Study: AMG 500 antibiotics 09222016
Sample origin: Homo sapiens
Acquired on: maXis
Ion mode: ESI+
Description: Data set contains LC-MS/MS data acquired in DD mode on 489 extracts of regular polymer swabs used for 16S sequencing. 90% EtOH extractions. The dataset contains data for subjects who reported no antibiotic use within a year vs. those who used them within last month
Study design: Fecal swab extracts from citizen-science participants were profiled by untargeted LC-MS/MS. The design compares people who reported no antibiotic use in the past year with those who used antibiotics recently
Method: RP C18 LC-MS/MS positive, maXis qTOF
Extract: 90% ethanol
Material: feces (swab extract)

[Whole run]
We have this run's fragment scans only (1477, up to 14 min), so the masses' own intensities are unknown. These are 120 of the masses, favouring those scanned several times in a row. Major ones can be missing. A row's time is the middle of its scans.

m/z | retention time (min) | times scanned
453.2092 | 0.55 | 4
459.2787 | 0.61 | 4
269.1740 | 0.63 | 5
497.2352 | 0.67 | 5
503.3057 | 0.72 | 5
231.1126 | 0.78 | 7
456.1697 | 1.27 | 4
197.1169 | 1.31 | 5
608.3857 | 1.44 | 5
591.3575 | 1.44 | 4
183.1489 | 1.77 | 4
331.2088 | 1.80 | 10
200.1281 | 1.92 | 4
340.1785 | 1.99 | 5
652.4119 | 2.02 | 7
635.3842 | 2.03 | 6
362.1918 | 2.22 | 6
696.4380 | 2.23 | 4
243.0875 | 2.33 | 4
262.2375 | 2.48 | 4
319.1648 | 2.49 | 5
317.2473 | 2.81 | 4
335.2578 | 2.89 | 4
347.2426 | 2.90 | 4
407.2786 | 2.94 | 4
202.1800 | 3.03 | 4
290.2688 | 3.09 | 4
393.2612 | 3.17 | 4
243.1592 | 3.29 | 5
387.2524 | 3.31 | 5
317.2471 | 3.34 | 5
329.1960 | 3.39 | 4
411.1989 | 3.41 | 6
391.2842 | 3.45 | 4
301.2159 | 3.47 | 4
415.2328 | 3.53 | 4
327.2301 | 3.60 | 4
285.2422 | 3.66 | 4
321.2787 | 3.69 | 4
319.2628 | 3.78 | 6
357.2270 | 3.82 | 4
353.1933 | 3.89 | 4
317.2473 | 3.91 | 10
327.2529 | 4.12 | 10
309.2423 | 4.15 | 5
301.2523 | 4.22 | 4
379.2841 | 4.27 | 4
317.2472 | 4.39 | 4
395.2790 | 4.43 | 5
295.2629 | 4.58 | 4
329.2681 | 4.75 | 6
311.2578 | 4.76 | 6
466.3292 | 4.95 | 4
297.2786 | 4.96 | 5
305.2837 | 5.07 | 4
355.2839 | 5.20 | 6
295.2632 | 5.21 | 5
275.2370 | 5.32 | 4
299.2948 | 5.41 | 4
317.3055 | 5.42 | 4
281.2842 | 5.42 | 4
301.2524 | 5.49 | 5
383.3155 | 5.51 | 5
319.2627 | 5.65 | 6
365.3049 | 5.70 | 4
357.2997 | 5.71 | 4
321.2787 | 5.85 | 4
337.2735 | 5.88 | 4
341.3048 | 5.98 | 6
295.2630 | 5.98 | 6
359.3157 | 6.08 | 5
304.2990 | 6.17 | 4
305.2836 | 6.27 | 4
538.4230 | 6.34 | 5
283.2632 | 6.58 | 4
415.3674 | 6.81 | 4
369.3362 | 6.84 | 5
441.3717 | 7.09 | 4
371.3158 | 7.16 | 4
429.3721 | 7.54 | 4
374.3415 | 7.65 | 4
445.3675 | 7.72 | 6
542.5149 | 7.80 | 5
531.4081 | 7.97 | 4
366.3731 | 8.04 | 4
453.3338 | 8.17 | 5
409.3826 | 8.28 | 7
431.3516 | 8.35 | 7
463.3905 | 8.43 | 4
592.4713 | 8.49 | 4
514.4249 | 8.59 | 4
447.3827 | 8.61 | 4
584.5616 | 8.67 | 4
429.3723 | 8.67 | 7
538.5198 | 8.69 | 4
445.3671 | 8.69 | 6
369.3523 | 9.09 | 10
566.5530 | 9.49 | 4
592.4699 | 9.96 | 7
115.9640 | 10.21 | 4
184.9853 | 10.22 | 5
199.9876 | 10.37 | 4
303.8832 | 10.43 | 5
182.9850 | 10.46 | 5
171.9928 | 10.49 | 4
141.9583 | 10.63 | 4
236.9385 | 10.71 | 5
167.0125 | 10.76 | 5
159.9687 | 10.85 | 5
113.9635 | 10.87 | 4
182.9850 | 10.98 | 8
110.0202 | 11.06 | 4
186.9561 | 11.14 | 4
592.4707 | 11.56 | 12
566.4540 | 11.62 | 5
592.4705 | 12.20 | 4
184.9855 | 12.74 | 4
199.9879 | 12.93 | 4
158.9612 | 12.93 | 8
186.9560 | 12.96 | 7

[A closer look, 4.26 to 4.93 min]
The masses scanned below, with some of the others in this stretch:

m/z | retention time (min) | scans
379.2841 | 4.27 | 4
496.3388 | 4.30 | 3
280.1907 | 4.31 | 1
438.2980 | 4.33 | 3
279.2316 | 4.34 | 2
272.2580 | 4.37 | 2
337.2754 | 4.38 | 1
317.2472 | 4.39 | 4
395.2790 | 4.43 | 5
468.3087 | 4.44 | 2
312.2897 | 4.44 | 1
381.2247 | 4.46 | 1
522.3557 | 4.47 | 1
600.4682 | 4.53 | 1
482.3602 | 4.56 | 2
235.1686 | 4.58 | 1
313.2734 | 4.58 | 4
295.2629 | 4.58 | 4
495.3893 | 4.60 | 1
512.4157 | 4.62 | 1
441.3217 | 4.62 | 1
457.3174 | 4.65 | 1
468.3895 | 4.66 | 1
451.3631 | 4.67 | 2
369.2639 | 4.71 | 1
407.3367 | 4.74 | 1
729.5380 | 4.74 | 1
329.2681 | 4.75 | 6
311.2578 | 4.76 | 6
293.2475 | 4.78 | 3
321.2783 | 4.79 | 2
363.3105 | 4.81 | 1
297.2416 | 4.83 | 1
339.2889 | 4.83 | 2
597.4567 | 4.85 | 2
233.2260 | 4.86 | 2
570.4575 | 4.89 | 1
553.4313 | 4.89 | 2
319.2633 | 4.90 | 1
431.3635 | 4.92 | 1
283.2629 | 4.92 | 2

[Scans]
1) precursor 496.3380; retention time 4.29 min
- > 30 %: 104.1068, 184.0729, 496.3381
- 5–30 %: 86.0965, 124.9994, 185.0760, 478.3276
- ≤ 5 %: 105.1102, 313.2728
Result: [M+H]+ of LPC 16:0, C24H50NO7P (rule-based lipid annotation). The spectrum gives chain length, not branching or attachment site.
Peak formulas, by exact mass:
  496.3381 = precursor
  478.3276 = C24H49NO6P+ (H2O lost)
  184.0729 = C5H15NO4P+
  124.9994 = C2H6O4P+
  104.1068 = C5H14NO+
  86.0965 = C5H12N+

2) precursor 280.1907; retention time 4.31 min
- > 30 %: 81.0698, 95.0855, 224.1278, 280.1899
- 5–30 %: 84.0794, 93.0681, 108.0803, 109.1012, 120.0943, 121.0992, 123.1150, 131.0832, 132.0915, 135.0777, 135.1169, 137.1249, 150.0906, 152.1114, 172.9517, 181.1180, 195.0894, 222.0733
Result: C16H26NO3+; most likely C16H25NO3 as [M+H]+. No structure assigned. (p = 0.71).
Peak formulas, by exact mass:
  280.1899 = precursor
  224.1278 = C12H18NO3+ (C4H8 lost)
  195.0894 = C10H13NO3+•
  150.0906 = C9H12NO+ (C7H14O2 lost)
  135.1169 = C10H15+ (C6H11NO3 lost)
  109.1012 = C8H13+ (C8H13NO3 lost)
  108.0803 = C7H10N+ (C9H16O3 lost)
  95.0855 = C7H11+ (C9H15NO3 lost)
  81.0698 = C6H9+ (C10H17NO3 lost)

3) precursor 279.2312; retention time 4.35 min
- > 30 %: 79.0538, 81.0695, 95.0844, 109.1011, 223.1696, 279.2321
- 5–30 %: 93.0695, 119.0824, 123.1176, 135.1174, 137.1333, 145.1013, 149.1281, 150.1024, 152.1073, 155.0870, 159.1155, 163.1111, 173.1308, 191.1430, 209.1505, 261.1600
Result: Probably FA 18:3, C18H30O2, as [M+H]+. (p = 0.79).
Peak formulas, by exact mass:
  279.2321 = precursor
  223.1696 = C14H23O2+ (C4H8 lost)
  191.1430 = C13H19O+ (C5H12O lost)
  163.1111 = C11H15O+ (C7H16O lost)
  145.1013 = C11H13+
  135.1174 = C10H15+ (C8H16O2 lost)
  123.1176 = C9H15+ (C9H16O2 lost)
  109.1011 = C8H13+ (C10H18O2 lost)
  95.0844 = C7H11+ (C11H20O2 lost)
  93.0695 = C7H9+ (C11H22O2 lost)
  81.0695 = C6H9+ (C12H22O2 lost)
  79.0538 = C6H7+

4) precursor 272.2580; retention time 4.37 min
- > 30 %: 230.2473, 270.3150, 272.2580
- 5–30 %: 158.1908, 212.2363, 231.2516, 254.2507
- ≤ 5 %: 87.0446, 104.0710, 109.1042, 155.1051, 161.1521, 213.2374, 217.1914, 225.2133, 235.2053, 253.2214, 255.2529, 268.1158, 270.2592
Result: Ion formula C16H34NO2+; adduct and structure open. This scan alone may not settle the call. (p = 0.96).
Peak formulas, by exact mass:
  272.2580 = precursor
  230.2473 = C14H32NO+ (C2H2O lost)
  212.2363 = C14H30N+ (C2H4O2 lost)
  158.1908 = C10H24N+ (C6H10O2 lost)

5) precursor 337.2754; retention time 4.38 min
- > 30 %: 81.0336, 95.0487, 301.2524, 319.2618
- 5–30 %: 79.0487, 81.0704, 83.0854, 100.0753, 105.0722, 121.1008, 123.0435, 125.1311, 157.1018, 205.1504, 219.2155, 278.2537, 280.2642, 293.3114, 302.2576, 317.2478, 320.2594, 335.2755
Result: By mass alone: 121.1008 C9H13+, 83.0854 C6H11+, 81.0704 C6H9+, 81.0336 C5H5O+. No confident formula. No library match.

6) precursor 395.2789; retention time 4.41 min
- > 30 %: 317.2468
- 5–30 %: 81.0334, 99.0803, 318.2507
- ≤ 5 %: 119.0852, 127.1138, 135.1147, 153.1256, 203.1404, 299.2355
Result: C23H39O5+; most likely C23H38O5 as [M+H]+. No structure assigned. (p = 0.74).
Peak formulas, by exact mass:
  317.2468 = C21H33O2+ (C2H6O3 lost)
  99.0803 = C6H11O+
  81.0334 = C5H5O+

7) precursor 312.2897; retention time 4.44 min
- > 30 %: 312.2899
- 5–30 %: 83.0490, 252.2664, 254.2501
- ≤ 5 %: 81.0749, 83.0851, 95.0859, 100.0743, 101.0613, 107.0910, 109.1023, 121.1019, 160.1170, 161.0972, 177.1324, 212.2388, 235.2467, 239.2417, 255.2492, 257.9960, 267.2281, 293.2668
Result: Ion formula probably C19H38NO2+.

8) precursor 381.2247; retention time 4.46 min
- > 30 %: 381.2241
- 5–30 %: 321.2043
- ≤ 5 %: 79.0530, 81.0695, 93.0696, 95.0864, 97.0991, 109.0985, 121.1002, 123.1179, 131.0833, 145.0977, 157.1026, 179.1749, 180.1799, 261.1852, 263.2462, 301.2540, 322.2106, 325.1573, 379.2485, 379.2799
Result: Ion formula probably C19H34NaO6+. This scan alone may not settle the call. (p = 0.81).
Peak formulas, by exact mass:
  381.2241 = precursor
  261.1852 = C17H25O2+
  121.1002 = C9H13+
  95.0864 = C7H11+
  93.0696 = C7H9+
  81.0695 = C6H9+

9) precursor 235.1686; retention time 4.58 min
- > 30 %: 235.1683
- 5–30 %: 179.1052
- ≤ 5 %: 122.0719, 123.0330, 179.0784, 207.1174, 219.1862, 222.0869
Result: Ion formula C15H23O2+; adduct and structure open. This scan alone may not settle the call.

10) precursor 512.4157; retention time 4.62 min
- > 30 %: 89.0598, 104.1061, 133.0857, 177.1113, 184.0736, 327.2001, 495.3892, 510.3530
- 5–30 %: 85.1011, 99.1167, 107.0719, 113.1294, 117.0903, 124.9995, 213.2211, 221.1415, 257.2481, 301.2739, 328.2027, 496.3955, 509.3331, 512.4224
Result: Mass differences fit NH3 to 495.3892. By mass alone: 133.0857 C6H13O3+, 104.1061 C5H14NO+, 99.1167 C7H15+, 89.0598 C4H9O2+, 85.1011 C6H13+. Often a marker: 133.0857 (polyethylene glycol unit), 104.1061 (choline), 89.0598 (polyethylene glycol unit); isomers are possible. No confident formula. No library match.

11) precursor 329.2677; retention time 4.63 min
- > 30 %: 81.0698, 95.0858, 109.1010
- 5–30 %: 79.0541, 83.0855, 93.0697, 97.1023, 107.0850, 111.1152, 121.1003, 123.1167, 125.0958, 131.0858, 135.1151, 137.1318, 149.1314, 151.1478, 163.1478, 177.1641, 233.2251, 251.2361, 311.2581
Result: [M+H]+ of C19H36O4; a weak lead is Avocadene 1-acetate, C=CCCCCCCCCCCCC(O)CC(O)COC(C)=O or something close to it. (p = 0.66). Likely class: Fatty Acyls.
Peak formulas, by exact mass:
  311.2581 = C19H35O3+ (H2O lost)
  251.2361 = C17H31O+ (C2H6O3 lost)
  233.2251 = C17H29+
  177.1641 = C13H21+
  163.1478 = C12H19+
  151.1478 = C11H19+ (C8H18O4 lost)
  149.1314 = C11H17+
  137.1318 = C10H17+ (C9H20O4 lost)
  131.0858 = C10H11+
  125.0958 = C8H13O+
  123.1167 = C9H15+
  121.1003 = C9H13+
  109.1010 = C8H13+
  107.0850 = C8H11+
  95.0858 = C7H11+
  93.0697 = C7H9+
  83.0855 = C6H11+
  81.0698 = C6H9+
  79.0541 = C6H7+

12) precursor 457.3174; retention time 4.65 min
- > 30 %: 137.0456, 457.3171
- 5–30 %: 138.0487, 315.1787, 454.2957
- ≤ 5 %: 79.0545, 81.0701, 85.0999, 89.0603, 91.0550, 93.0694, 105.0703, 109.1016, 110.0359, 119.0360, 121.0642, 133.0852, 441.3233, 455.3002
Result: Ion formula probably C26H41N4O3+. (p = 0.56).
Peak formulas, by exact mass:
  457.3171 = precursor
  137.0456 = C5H5N4O+
  109.1016 = C8H13+
  81.0701 = C6H9+

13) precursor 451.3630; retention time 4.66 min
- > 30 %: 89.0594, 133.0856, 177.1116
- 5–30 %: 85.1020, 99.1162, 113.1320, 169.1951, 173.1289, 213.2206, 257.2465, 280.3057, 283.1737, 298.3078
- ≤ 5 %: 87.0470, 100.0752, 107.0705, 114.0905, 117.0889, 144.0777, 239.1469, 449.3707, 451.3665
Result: Ion formula C24H51O7+; adduct and structure open. (p = 1.00). Likely class: Organooxygen compounds.
Peak formulas, by exact mass:
  451.3665 = precursor
  283.1737 = C12H27O7+ (C12H24 lost)
  257.2465 = C16H33O2+ (C8H18O5 lost)
  213.2206 = C14H29O+
  169.1951 = C12H25+
  113.1320 = C8H17+
  107.0705 = C4H11O3+
  99.1162 = C7H15+
  85.1020 = C6H13+

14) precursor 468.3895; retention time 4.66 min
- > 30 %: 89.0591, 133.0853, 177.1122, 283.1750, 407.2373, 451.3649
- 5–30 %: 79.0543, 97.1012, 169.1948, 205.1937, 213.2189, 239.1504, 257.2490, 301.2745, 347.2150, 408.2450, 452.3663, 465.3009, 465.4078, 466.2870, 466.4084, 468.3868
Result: Ion formula probably C24H54NO7+. This scan alone may not settle the call. (p = 0.73).
Possible structures for C24H50O7 [M+NH4]+ (probability):
  Hexaethylene glycol monododecyl ether, CCCCCCCCCCCCOCCOCCOCCOCCOCCOCCO (0.24)
  something else (0.76)
Peak formulas, by exact mass:
  468.3868 = precursor
  283.1750 = C12H27O7+ (C12H27N lost)
  205.1937 = C15H25+
  169.1948 = C12H25+
  97.1012 = C7H13+
  79.0543 = C6H7+

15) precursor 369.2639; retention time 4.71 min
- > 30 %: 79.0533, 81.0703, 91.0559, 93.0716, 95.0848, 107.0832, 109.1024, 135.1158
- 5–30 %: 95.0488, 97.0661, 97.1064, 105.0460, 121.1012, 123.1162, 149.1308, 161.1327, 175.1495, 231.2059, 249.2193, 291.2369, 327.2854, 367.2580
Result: By mass alone: 161.1327 C12H17+, 135.1158 C10H15+, 123.1162 C9H15+, 121.1012 C9H13+, 95.0848 C7H11+, 81.0703 C6H9+, 79.0533 C6H7+. No confident formula. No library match.

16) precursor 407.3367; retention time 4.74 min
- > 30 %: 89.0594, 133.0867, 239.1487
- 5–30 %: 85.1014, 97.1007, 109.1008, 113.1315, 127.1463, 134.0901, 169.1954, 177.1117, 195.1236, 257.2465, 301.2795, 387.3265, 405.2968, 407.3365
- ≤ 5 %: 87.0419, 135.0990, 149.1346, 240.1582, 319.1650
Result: Ion formula C22H47O6+; adduct and structure open. (p = 0.99). Likely class: Organooxygen compounds.
Peak formulas, by exact mass:
  407.3365 = precursor
  257.2465 = C16H33O2+ (C6H14O4 lost)
  239.1487 = C10H23O6+ (C12H24 lost)
  169.1954 = C12H25+
  113.1315 = C8H17+
  109.1008 = C8H13+
  97.1007 = C7H13+
  85.1014 = C6H13+

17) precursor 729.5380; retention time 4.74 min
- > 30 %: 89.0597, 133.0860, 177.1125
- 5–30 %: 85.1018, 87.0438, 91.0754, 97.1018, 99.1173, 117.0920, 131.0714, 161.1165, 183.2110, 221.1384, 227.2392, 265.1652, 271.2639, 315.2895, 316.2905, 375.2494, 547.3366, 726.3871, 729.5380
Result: [M+H]+ of C37H76O13; a weak lead is CCCCCCCCCCCCCOCCOCCOCCOCCOCCOCCOCCOCCOCCOCCOCCOCCO or something close to it. (p = 0.51). Likely class: Organooxygen compounds.
Possible structures for C37H76O13 [M+H]+ (probability):
  CCCCCCCCCCCCCOCCOCCOCCOCCOCCOCCOCCOCCOCCOCCOCCOCCO (0.36)
  CC(C)CCCCCCCCCCOCCOCCOCCOCCOCCOCCOCCOCCOCCOCCOCCOCCO (0.06)
  CCCCCCC(CCCCC)COCCOCCOCCOCCOCCOCCOCCOCCOCCOCCOCCOCCO (0.05)
  CCCCCCCC(CCCCC)OCCOCCOCCOCCOCCOCCOCCOCCOCCOCCOCCOCCO (0.04)
  something else (0.49)
Peak formulas, by exact mass:
  729.5380 = precursor
  315.2895 = C19H39O3+
  271.2639 = C17H35O2+
  265.1652 = C12H25O6+
  221.1384 = C10H21O5+
  183.2110 = C13H27+
  177.1125 = C8H17O4+
  161.1165 = C8H17O3+
  133.0860 = C6H13O3+
  99.1173 = C7H15+
  97.1018 = C7H13+
  91.0754 = C4H11O2+
  89.0597 = C4H9O2+
  87.0438 = C4H7O2+
  85.1018 = C6H13+

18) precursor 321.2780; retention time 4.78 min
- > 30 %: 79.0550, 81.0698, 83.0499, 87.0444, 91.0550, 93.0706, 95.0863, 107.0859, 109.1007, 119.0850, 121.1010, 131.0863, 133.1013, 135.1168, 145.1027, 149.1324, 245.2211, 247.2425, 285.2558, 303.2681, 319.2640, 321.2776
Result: Ion formula C21H37O2+; adduct and structure open. (p = 1.00).
Peak formulas, by exact mass:
  321.2776 = precursor
  303.2681 = C21H35O+ (H2O lost)
  285.2558 = C21H33+ (2 H2O lost)
  247.2425 = C18H31+ (C3H6O2 lost)
  149.1324 = C11H17+ (C10H20O2 lost)
  135.1168 = C10H15+ (C11H22O2 lost)
  133.1013 = C10H13+ (C11H24O2 lost)
  121.1010 = C9H13+
  119.0850 = C9H11+
  109.1007 = C8H13+
  107.0859 = C8H11+
  95.0863 = C7H11+
  93.0706 = C7H9+
  91.0550 = C7H7+
  87.0444 = C4H7O2+
  83.0499 = C5H7O+
  81.0698 = C6H9+
  79.0550 = C6H7+

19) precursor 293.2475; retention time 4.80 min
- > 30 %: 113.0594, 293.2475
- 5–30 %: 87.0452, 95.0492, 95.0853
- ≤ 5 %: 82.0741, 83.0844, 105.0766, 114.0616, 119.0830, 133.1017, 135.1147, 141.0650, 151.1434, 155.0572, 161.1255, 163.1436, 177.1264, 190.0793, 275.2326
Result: Ion formula probably C19H33O2+. This ion alone may not settle the call. (p = 0.55).
Peak formulas, by exact mass:
  293.2475 = precursor
  113.0594 = C6H9O2+ (C13H24 lost)
  95.0853 = C7H11+ (C12H22O2 lost)
  95.0492 = C6H7O+ (C13H26O lost)

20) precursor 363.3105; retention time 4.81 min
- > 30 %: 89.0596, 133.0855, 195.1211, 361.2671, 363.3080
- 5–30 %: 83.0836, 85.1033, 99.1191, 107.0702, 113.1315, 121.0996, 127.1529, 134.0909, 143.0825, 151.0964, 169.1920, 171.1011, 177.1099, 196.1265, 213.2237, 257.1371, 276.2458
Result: [M+H]+ of C20H42O5; a weak lead is 3,6,9,12-Tetraoxatetracosan-1-ol, CCCCCCCCCCCCOCCOCCOCCOCCO or something close to it. (p = 0.55). Likely class: Organooxygen compounds. This scan alone may not settle the call.
Possible structures for C20H42O5 [M+H]+ (probability):
  3,6,9,12-Tetraoxatetracosan-1-ol, CCCCCCCCCCCCOCCOCCOCCOCCO (0.27)
  2-[2-[2-[2-(3-methylundecoxy)ethoxy]ethoxy]ethoxy]ethanol, CCCCCCCCC(C)CCOCCOCCOCCOCCO (0.03)
  something else (0.70)
Peak formulas, by exact mass:
  363.3080 = precursor
  171.1011 = C9H15O3+
  151.0964 = C6H15O4+
  113.1315 = C8H17+
  107.0702 = C4H11O3+

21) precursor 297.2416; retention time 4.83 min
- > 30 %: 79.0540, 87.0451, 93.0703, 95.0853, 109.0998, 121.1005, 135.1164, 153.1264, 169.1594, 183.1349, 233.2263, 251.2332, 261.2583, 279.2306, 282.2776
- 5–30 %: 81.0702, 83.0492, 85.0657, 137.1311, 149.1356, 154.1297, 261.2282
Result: Ion formula C18H33O3+; adduct and structure open.

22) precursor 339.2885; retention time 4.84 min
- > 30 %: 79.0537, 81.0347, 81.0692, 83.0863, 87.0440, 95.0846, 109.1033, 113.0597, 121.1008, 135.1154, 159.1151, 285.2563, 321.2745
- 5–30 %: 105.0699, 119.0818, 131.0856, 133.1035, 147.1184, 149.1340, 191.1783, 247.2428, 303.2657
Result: Ion formula C21H39O3+; adduct and structure open. (p = 0.94).
Peak formulas, by exact mass:
  285.2563 = C21H33+ (3 H2O lost)
  247.2428 = C18H31+ (C3H8O3 lost)
  191.1783 = C14H23+ (C7H16O3 lost)
  131.0856 = C10H11+
  121.1008 = C9H13+
  113.0597 = C6H9O2+
  105.0699 = C8H9+
  95.0846 = C7H11+
  87.0440 = C4H7O2+
  83.0863 = C6H11+
  81.0692 = C6H9+
  79.0537 = C6H7+

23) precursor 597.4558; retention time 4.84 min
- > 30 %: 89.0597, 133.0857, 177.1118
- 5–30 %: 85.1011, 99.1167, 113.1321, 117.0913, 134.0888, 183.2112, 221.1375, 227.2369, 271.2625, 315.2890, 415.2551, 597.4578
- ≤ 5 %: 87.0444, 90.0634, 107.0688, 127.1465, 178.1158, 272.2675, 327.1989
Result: C31H65O10+; most likely C31H64O10 as [M+H]+. No structure assigned. (p = 0.83). Likely class: Organooxygen compounds.
Possible structures for C31H64O10 [M+H]+ (probability):
  CCCCCCCCCCCCCOCCOCCOCCOCCOCCOCCOCCOCCOCCO (0.35)
  CCCCCCCCCCC(C)COCCOCCOCCOCCOCCOCCOCCOCCOCCO (0.04)
  CC(C)CCCCCCCCCCOCCOCCOCCOCCOCCOCCOCCOCCOCCO (0.04)
  CCCCCCCC(CCCCC)OCCOCCOCCOCCOCCOCCOCCOCCOCCO (0.03)
  something else (0.54)
Peak formulas, by exact mass:
  597.4578 = precursor
  415.2551 = C18H39O10+ (C13H26 lost)
  315.2890 = C19H39O3+
  271.2625 = C17H35O2+
  227.2369 = C15H31O+
  221.1375 = C10H21O5+
  183.2112 = C13H27+
  177.1118 = C8H17O4+
  133.0857 = C6H13O3+
  117.0913 = C6H13O2+
  113.1321 = C8H17+
  99.1167 = C7H15+
  89.0597 = C4H9O2+
  87.0444 = C4H7O2+
  85.1011 = C6H13+

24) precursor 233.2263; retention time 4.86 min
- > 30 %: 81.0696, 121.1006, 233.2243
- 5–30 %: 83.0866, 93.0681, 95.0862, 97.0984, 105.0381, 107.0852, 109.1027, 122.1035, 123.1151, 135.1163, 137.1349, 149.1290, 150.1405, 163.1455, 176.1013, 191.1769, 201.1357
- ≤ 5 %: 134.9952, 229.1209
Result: Tentative formulas, best first: C17H29+ 0.51. Assuming C17H29+: peaks explained: 135.1163 C10H15+, 121.1006 C9H13+, 107.0852 C8H11+, 95.0862 C7H11+, 81.0696 C6H9+. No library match.

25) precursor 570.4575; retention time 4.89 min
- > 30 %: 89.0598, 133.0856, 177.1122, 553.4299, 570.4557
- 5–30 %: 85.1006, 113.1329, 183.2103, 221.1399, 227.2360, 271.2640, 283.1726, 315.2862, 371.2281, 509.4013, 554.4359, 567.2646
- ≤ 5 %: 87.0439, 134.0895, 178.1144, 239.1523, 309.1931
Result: C29H64NO9+; most likely C29H60O9 as [M+NH4]+. No structure assigned. (p = 0.95). Likely class: Organooxygen compounds.
Possible structures for C29H60O9 [M+NH4]+ (probability):
  CCCCCCCCCCCCCOCCOCCOCCOCCOCCOCCOCCOCCO (0.33)
  CC(C)CCCCCCCCCCOCCOCCOCCOCCOCCOCCOCCOCCO (0.07)
  something else (0.60)
Peak formulas, by exact mass:
  570.4557 = precursor
  553.4299 = C29H61O9+ (NH3 lost)
  509.4013 = C27H57O8+ (C2H7NO lost)
  371.2281 = C16H35O9+ (C13H29N lost)
  271.2640 = C17H35O2+
  227.2360 = C15H31O+
  221.1399 = C13H19NO2+•
  183.2103 = C13H27+
  177.1122 = C8H17O4+
  133.0856 = C6H13O3+
  113.1329 = C8H17+
  89.0598 = C4H9O2+
  87.0439 = C4H7O2+
  85.1006 = C6H13+

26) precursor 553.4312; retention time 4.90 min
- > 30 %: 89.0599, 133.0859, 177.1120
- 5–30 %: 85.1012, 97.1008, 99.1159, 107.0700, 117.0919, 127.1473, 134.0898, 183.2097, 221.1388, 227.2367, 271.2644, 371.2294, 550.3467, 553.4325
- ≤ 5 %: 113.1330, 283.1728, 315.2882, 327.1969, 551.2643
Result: Elutes with scan 25, and the two masses fit one molecule, C29H60O9, as [M+NH4]+ there and [M+H]+ here. So this ion is probably C29H61O9+.
Possible structures for C29H60O9 [M+H]+ (probability):
  CCCCCCCCCCCCCOCCOCCOCCOCCOCCOCCOCCOCCO (0.36)
  CC(C)CCCCCCCCCCOCCOCCOCCOCCOCCOCCOCCOCCO (0.05)
  something else (0.59)
Peak formulas, by exact mass:
  553.4325 = precursor
  315.2882 = C19H39O3+
  227.2367 = C15H31O+
  221.1388 = C10H21O5+
  183.2097 = C13H27+
  177.1120 = C8H17O4+
  133.0859 = C6H13O3+
  127.1473 = C9H19+
  107.0700 = C4H11O3+
  99.1159 = C7H15+
  97.1008 = C7H13+
  89.0599 = C4H9O2+
  85.1012 = C6H13+

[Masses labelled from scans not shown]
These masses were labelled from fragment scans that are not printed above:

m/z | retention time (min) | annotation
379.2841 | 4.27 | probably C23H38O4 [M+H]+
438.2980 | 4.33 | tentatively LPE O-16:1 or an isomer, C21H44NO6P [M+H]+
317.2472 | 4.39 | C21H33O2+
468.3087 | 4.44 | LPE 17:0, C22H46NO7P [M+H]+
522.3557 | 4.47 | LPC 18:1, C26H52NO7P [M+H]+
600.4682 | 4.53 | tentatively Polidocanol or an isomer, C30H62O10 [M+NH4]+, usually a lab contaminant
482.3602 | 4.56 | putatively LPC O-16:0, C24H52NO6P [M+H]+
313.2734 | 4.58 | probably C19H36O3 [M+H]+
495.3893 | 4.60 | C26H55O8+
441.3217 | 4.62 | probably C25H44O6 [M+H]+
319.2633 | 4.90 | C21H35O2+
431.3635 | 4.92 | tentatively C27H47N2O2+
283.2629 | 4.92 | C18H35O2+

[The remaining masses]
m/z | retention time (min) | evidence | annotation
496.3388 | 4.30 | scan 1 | LPC 16:0, C24H50NO7P [M+H]+
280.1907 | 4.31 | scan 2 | probably C16H25NO3 [M+H]+
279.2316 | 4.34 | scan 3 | likely FA 18:3, C18H30O2 [M+H]+
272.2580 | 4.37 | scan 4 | probably C16H34NO2+
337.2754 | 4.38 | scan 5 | unlabelled
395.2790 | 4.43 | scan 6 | probably C23H38O5 [M+H]+
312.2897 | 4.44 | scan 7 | tentatively C19H38NO2+
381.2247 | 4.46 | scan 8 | tentatively C19H34NaO6+
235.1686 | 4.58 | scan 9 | probably C15H23O2+
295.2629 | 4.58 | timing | probably [M+H-H2O]+ of the molecule that gives 313.2734 (C19H36O3)
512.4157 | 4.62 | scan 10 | unlabelled
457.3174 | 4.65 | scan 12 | tentatively C26H41N4O3+
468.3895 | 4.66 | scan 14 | tentatively C24H54NO7+
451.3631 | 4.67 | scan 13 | C24H51O7+
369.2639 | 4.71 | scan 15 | unlabelled
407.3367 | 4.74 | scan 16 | C22H47O6+
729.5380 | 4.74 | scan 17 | tentatively CCCCCCCCCCCCCOCCOCCOCCOCCOCCOCCOCCOCCOCCOCCOCCOCCO or an isomer, C37H76O13 [M+H]+, usually a lab contaminant
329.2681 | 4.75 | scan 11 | tentatively Avocadene 1-acetate or an isomer, C19H36O4 [M+H]+
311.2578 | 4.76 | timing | probably [M+H-H2O]+ of the molecule that gives 329.2681 (tentatively Avocadene 1-acetate or an isomer)
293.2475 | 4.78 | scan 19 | tentatively C19H33O2+
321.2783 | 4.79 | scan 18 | C21H37O2+
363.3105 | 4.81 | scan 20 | tentatively 3,6,9,12-Tetraoxatetracosan-1-ol or an isomer, C20H42O5 [M+H]+, usually a lab contaminant
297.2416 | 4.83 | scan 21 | probably C18H33O3+
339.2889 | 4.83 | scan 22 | C21H39O3+
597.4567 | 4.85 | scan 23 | probably C31H64O10 [M+H]+
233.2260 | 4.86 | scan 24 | unlabelled
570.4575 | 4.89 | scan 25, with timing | probably [M+NH4]+ of the molecule that gives 553.4313 (C29H60O9)
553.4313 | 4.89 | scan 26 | probably C29H60O9 [M+H]+

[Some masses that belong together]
- At 4.58 min, 2 masses probably come from one molecule, C19H36O3: 313.2734 [M+H]+ and 295.2629 [M+H-H2O]+.
- At 4.75 min, 2 masses probably come from one molecule, tentatively Avocadene 1-acetate or an isomer (C19H36O4): 329.2681 [M+H]+ and 311.2578 [M+H-H2O]+.
- At 4.89 min, 2 masses probably come from one molecule, C29H60O9: 553.4313 [M+H]+ and 570.4575 [M+NH4]+.